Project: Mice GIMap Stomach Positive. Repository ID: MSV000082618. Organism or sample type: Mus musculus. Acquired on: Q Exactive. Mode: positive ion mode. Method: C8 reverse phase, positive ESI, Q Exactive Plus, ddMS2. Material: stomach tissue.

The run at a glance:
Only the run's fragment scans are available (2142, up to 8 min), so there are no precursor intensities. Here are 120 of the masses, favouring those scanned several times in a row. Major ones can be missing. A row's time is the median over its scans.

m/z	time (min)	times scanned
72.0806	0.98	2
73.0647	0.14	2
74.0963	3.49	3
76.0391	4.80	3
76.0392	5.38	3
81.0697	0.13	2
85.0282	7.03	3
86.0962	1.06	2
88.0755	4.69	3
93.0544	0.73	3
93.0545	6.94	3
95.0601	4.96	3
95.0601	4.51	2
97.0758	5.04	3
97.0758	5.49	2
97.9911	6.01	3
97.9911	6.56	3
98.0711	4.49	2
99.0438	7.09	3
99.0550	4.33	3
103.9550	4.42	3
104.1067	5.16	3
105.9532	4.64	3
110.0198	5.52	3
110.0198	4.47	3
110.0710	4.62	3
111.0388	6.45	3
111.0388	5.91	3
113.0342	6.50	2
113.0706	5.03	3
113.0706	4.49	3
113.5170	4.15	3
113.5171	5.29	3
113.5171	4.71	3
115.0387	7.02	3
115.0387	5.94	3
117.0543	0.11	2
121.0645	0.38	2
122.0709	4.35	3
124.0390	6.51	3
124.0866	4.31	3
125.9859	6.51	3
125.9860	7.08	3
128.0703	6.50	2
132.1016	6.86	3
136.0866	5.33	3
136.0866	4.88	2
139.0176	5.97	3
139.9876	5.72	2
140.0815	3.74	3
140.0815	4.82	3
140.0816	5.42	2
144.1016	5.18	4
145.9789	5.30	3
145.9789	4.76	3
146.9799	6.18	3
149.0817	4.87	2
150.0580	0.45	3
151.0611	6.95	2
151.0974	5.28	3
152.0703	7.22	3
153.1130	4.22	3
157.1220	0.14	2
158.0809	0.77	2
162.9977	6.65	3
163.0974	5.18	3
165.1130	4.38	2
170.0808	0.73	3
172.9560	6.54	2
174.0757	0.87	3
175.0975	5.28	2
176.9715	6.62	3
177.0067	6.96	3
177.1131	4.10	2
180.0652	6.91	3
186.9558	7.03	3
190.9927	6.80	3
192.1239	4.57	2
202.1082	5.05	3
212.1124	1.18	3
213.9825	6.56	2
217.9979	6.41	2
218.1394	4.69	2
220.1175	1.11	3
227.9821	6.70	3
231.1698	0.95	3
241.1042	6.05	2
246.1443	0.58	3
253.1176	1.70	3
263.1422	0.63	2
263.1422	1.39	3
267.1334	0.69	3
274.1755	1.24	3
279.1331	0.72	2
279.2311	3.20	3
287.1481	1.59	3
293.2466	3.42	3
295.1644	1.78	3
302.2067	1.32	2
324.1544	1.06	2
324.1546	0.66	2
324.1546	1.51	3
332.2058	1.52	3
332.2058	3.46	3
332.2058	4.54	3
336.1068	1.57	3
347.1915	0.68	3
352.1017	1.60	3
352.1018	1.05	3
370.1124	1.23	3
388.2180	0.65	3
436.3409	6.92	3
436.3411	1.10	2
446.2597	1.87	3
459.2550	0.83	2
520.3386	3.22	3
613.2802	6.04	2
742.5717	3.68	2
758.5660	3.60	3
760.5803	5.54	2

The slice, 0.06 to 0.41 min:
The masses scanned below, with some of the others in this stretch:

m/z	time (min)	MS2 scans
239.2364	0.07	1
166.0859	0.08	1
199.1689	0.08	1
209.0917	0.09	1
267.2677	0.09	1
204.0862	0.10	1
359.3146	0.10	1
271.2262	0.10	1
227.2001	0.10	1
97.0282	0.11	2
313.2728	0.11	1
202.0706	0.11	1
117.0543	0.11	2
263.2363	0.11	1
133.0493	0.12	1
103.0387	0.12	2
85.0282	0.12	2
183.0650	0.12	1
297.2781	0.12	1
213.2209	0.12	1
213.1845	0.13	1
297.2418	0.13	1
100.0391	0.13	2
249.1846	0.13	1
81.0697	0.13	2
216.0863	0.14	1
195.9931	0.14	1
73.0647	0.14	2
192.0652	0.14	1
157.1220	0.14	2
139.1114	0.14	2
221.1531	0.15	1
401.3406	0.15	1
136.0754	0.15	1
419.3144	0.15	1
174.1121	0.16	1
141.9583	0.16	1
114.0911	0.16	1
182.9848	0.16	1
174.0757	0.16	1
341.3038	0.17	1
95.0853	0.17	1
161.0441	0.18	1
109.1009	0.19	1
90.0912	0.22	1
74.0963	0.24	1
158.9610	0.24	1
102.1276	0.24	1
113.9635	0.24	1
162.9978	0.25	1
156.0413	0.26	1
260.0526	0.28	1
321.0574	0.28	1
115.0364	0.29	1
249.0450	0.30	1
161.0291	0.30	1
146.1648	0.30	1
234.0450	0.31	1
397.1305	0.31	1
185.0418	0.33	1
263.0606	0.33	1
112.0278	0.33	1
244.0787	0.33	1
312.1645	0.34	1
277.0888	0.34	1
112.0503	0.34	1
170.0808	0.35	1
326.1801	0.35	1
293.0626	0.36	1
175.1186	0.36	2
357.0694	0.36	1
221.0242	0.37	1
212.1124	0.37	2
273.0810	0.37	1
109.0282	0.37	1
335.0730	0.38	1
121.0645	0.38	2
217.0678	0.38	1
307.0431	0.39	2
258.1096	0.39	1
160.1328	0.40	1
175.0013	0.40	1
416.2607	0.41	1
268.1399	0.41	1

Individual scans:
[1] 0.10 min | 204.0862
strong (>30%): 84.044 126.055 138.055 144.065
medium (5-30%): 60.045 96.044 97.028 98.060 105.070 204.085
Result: Assigned ions: 144.065 C6H10NO3+, 138.055 C7H8NO2+, 126.055 C6H8NO2+, 84.044 C4H6NO+. N-acetylglucosamine, C8H15NO6, [M+H-H2O]+, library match (level 2). SMILES CC(=O)NC1C(O)OC(CO)C(O)C1O Alternative with the same formula: N-Acetyl-D-Mannosamine (CC(=O)NC(C=O)C(O)C(O)C(O)CO). Compound class: Organic oxygen compounds > Organooxygen compounds.

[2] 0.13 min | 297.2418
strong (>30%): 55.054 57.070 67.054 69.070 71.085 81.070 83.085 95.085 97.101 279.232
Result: Assigned ions: 81.070 C6H9+, 69.070 C5H9+. A weak lead: FA 18:1;O2, C18H34O4, [M+H-H2O]+. (p = 0.53)

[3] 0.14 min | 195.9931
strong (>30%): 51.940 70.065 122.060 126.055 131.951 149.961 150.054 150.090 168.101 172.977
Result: Not annotated.

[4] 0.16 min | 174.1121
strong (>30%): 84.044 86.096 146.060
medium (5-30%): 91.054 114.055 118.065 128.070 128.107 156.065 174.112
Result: Fragment formulas: 128.107 C7H14NO+, 128.070 C6H10NO2+, 114.055 C5H8NO2+, 91.054 C7H7+, 86.096 C5H12N+, 84.044 C4H6NO+. C8H16NO3+; most likely C8H15NO3 as [M+H]+. No structure assigned. (p = 0.88).
Candidates for C8H15NO3 [M+H]+, with the chance of each:
N-acetyl-l-leucine, CC(=O)NC(CC(C)C)C(=O)O (0.22)
N-Acetyl-allo-isoleucine, CCC(C)C(NC(C)=O)C(=O)O (0.07)
N-acetyl-d-norleucine, CCCCC(NC(C)=O)C(=O)O (0.04)
something else (0.67)

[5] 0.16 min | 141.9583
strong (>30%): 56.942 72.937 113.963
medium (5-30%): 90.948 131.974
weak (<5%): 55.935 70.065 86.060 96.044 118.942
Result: Reads as inorganic or metal-containing ion. (p = 0.80)

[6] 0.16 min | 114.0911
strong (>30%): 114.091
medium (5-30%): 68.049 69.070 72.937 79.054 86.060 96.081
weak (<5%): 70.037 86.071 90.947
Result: Fragments: 86.060 C4H8NO+, 79.054 C6H7+, 69.070 C5H9+, 68.049 C4H6N+. Tentatively Caprolactam, OC1=NCCCCC1 (C6H11NO, [M+H]+). (p = 0.53).
Candidates, with the chance of each:
Caprolactam, OC1=NCCCCC1 as [M+H]+ (0.53)
Aminocaproic acid, NCCCCCC(=O)O as [M+H-H2O]+ (0.04)
something else (0.43)

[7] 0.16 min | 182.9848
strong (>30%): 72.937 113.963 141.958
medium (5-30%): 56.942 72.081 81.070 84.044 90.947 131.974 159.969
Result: Reads as inorganic or metal-containing ion. (p = 0.80)

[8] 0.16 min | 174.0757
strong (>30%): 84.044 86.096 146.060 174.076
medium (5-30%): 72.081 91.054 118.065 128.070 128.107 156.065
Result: Fragments: 156.065 C7H10NO3+, 128.070 C6H10NO2+, 86.096 C5H12N+, 84.044 C4H6NO+, 72.081 C4H10N+. The ion is C7H12NO4+. (p = 0.97)

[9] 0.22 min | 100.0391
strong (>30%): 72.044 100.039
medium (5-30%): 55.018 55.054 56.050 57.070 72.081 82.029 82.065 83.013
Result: Assigned ions: 72.044 C3H6NO+, 55.018 C3H3O+. Tentatively Succinimide, O=C1CCC(=O)N1 (C4H5NO2, [M+H]+). (p = 0.56).
Candidates for C4H5NO2 [M+H]+, with the chance of each:
Succinimide, O=C1CCC(=O)N1 (0.56)
5-iminooxolan-2-one, N=C1CCC(=O)O1 (0.12)
something else (0.32)

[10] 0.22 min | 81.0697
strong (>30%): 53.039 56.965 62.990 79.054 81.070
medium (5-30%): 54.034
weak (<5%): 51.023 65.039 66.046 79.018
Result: The ion is C6H9+.

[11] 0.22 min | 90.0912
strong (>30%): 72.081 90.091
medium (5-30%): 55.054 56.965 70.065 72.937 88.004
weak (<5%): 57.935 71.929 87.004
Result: Likely Dimethylethanolamine, CN(C)CCO (C4H11NO, [M+H]+). (p = 0.74). Class: Organonitrogen compounds.
Candidates for C4H11NO [M+H]+, with the chance of each:
Dimethylethanolamine, CN(C)CCO (0.74)
1-(dimethylamino)ethanol, CC(O)N(C)C (0.04)
1-(methylamino)propan-2-ol, CNCC(C)O (0.03)
something else (0.19)

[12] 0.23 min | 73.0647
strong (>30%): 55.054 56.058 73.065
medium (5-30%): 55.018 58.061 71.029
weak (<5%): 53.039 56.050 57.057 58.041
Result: C4H9O+; most likely C4H8O as [M+H]+. No structure assigned. (p = 0.99). Class: Organooxygen compounds.
Candidates for C4H8O [M+H]+, with the chance of each:
2-methylpropanal, CC(C)C=O (0.33)
Butanal, CCCC=O (0.11)
Butanone, CCC(C)=O (0.10)
something else (0.46)

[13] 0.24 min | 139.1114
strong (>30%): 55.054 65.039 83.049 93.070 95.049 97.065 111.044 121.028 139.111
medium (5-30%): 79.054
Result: Losses from the precursor: C3H6 to 97.065, C2H6O to 93.070, C4H8 to 83.049. Fragments with one fitting formula: 97.065 C6H9O+, 95.049 C6H7O+, 93.070 C7H9+, 83.049 C5H7O+, 55.054 C4H7+.

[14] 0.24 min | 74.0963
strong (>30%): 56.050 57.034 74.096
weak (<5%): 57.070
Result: Best ion formula, uncertain: C4H12N+.

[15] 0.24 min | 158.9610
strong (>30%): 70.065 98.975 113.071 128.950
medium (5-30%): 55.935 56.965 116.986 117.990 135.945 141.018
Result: Likely iron adduct ion: FeC3H5NO3+. This scan alone may not settle the call. (p = 0.95)

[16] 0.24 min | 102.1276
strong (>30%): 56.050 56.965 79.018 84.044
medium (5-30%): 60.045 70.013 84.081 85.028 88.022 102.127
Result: Best ion formula, uncertain: C6H16N+. Much of the strong signal is not assigned to this ion.

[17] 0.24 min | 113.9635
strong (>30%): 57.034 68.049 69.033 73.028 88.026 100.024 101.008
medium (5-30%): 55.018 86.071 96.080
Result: Not annotated.

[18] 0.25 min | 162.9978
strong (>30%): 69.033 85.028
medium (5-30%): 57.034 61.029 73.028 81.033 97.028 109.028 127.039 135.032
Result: Reads as inorganic or metal-containing ion. This scan alone may not settle the call. (p = 0.78)

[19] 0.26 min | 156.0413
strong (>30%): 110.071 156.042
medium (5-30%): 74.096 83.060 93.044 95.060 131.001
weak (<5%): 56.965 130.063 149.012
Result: Fragments with one fitting formula: 93.044 C5H5N2+.

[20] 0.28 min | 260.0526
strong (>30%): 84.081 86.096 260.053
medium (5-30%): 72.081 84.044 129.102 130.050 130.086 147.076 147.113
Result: Best ion formula, uncertain: C8H15KNO6+. This ion alone may not settle the call. (p = 0.62)

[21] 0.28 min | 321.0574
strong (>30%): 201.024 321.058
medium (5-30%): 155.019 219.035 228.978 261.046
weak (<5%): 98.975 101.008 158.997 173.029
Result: Likely calcium adduct ion: CaC13H17N2O3S+. (p = 0.52)

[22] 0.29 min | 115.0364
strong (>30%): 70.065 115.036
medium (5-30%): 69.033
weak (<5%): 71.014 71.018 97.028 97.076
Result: Unassigned.

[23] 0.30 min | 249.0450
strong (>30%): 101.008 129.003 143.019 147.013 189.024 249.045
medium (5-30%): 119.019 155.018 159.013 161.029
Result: Losses from the precursor: C2H4O2 to 189.024.

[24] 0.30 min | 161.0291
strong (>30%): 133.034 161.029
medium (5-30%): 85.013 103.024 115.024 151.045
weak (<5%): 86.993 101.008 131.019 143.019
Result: Likely magnesium adduct ion: MgC4H9O5+. (p = 0.59)

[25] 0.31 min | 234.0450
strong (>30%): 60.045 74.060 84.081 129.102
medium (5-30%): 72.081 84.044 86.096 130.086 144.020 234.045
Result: Candidate ion formulas, none certain: C7H13N3O2PS+, score 0.10. Fragments with one fitting formula: 60.045 C2H6NO+.

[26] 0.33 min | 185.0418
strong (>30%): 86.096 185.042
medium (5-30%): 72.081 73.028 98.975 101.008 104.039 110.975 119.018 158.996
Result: Fragments with one fitting formula: 73.028 C3H5O2+.

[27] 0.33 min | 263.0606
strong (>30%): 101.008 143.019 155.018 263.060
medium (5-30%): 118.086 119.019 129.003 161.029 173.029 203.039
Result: Losses from the precursor: C2H4O2 to 203.039, C6H10O5 to 101.008.

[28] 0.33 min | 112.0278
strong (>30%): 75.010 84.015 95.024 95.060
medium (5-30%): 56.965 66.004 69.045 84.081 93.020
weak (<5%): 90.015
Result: Fragments with one fitting formula: 95.024 C4H3N2O+.

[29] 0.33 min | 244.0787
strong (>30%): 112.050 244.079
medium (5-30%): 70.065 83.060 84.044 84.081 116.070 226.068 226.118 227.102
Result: The ion is C8H15NNaO6+. This scan alone may not settle the call.

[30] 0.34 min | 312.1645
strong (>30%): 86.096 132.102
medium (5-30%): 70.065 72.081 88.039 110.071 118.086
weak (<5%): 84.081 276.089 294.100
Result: Best ion formula, uncertain: C12H26NO8+. This ion alone may not settle the call. (p = 0.70)

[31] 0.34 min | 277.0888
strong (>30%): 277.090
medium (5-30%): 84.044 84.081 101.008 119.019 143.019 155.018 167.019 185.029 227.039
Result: Fragments with one fitting formula: 84.081 C5H10N+, 84.044 C4H6NO+. Often a marker: 84.081 (lysine or pipecolate immonium), 84.044 (glutamate or glutamine fragment); isomers are possible.

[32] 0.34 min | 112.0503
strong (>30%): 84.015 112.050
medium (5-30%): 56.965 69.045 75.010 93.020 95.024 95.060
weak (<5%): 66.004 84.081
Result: The ion is C4H6N3O+.

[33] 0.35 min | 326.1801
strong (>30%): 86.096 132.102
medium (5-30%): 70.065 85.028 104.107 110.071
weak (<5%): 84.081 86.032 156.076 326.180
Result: Best ion formula, uncertain: C14H24N5O4+. This scan alone may not settle the call. (p = 0.61)

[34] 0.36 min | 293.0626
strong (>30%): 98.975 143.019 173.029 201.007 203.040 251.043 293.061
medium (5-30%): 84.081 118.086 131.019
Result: Fragments with one fitting formula: 118.086 C5H12NO2+, 84.081 C5H10N+. Often a marker: 84.081 (lysine or pipecolate immonium); isomers are possible.

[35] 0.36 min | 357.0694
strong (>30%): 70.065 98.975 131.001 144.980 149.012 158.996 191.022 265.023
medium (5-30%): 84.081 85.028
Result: Reads as metal adduct ion. This scan alone may not settle the call. (p = 0.75)

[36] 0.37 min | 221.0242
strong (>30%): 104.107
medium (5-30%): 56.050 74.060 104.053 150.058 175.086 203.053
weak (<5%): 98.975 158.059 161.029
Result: Fragments with one fitting formula: 74.060 C3H8NO+, 56.050 C3H6N+.

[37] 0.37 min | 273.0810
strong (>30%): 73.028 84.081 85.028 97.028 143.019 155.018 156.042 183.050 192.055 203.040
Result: Fragments with one fitting formula: 73.028 C3H5O2+.

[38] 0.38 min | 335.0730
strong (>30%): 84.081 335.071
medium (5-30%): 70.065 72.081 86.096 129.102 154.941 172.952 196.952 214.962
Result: Fragments with one fitting formula: 129.102 C6H13N2O+, 86.096 C5H12N+, 84.081 C5H10N+, 72.081 C4H10N+, 70.065 C4H8N+. Often a marker: 86.096 (leucine or isoleucine immonium), 84.081 (lysine or pipecolate immonium), 70.065 (proline immonium); isomers are possible.

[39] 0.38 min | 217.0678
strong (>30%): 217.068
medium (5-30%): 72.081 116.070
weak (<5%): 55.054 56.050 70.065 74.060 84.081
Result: Fragments with one fitting formula: 74.060 C3H8NO+, 70.065 C4H8N+, 56.050 C3H6N+, 55.054 C4H7+. Often a marker: 70.065 (proline immonium); isomers are possible.

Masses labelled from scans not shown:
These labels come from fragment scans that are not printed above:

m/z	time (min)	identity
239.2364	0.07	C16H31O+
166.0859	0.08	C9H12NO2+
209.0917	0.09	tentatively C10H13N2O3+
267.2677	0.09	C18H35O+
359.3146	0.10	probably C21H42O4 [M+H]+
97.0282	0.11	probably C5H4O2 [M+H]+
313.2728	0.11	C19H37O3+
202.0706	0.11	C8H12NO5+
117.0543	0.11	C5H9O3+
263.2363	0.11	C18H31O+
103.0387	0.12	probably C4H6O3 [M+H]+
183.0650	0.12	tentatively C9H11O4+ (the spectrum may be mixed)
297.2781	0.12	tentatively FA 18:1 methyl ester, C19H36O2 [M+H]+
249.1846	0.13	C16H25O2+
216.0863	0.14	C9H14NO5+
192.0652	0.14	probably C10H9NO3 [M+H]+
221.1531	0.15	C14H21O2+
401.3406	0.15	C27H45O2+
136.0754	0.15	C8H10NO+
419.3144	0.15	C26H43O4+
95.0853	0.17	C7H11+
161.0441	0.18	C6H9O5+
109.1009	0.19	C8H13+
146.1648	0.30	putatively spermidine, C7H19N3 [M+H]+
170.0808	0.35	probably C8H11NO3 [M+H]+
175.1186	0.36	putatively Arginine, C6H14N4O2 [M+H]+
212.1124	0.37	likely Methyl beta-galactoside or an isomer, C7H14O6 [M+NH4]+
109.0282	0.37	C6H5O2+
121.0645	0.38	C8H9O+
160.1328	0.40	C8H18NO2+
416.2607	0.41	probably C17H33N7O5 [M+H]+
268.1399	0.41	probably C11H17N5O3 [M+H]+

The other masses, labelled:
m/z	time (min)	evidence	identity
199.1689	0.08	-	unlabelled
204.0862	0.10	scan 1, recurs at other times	putatively N-acetylglucosamine or an isomer, C8H15NO6 [M+H-H2O]+ (perhaps background, or a peak's tail)
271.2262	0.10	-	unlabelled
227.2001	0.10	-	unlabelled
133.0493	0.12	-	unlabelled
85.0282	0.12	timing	probably [M+H-H2O]+ of the molecule that gives 103.0387 (C4H6O3)
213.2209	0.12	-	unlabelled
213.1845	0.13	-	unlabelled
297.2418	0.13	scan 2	tentatively FA 18:1;O2, C18H34O4 [M+H-H2O]+
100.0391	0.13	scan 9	tentatively Succinimide, C4H5NO2 [M+H]+
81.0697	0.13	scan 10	probably C6H9+
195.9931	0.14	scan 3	unlabelled
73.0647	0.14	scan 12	probably C4H8O [M+H]+
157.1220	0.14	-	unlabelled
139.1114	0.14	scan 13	unlabelled
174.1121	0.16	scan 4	probably C8H15NO3 [M+H]+
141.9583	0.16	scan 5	probably an inorganic or metal-containing ion
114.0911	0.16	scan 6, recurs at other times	tentatively Caprolactam, C6H11NO [M+H]+, usually a lab contaminant (perhaps background, or a peak's tail)
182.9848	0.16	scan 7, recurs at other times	probably an inorganic or metal-containing ion (perhaps background, or a peak's tail)
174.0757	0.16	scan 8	C7H12NO4+
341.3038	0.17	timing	probably [M+H-H2O]+ of the molecule that gives 359.3146 (C21H42O4)
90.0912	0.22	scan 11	likely Dimethylethanolamine, C4H11NO [M+H]+
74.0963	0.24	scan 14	tentatively C4H12N+
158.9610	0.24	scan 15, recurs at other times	probably an iron adduct ion (perhaps background, or a peak's tail)
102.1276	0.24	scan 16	tentatively C6H16N+ (the spectrum may be mixed)
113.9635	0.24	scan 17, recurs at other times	unlabelled (perhaps background, or a peak's tail)
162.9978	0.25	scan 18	probably an inorganic or metal-containing ion
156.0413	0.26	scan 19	unlabelled
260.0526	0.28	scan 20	tentatively C8H15KNO6+
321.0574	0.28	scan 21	probably a calcium adduct ion
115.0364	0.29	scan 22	unlabelled
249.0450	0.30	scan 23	unlabelled
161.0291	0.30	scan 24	probably a magnesium adduct ion
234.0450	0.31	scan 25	unlabelled
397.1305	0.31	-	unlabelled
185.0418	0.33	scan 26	unlabelled
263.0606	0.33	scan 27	unlabelled
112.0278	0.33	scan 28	unlabelled
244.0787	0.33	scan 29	probably C8H15NNaO6+
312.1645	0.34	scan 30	tentatively C12H26NO8+
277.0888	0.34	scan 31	unlabelled
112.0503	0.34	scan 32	probably C4H6N3O+
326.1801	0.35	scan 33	tentatively C14H24N5O4+
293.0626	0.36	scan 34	unlabelled
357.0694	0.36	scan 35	probably a metal adduct ion
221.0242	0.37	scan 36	unlabelled
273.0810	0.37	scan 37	unlabelled
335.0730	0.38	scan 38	unlabelled
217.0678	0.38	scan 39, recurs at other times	unlabelled (perhaps background, or a peak's tail)
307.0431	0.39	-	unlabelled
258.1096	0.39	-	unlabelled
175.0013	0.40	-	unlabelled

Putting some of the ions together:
- At 0.10 min, 2 masses probably come from one molecule, C21H42O4: 359.3146 [M+H]+ and 341.3038 [M+H-H2O]+.
- At 0.12 min, 2 masses probably come from one molecule, C4H6O3: 103.0387 [M+H]+ and 85.0282 [M+H-H2O]+.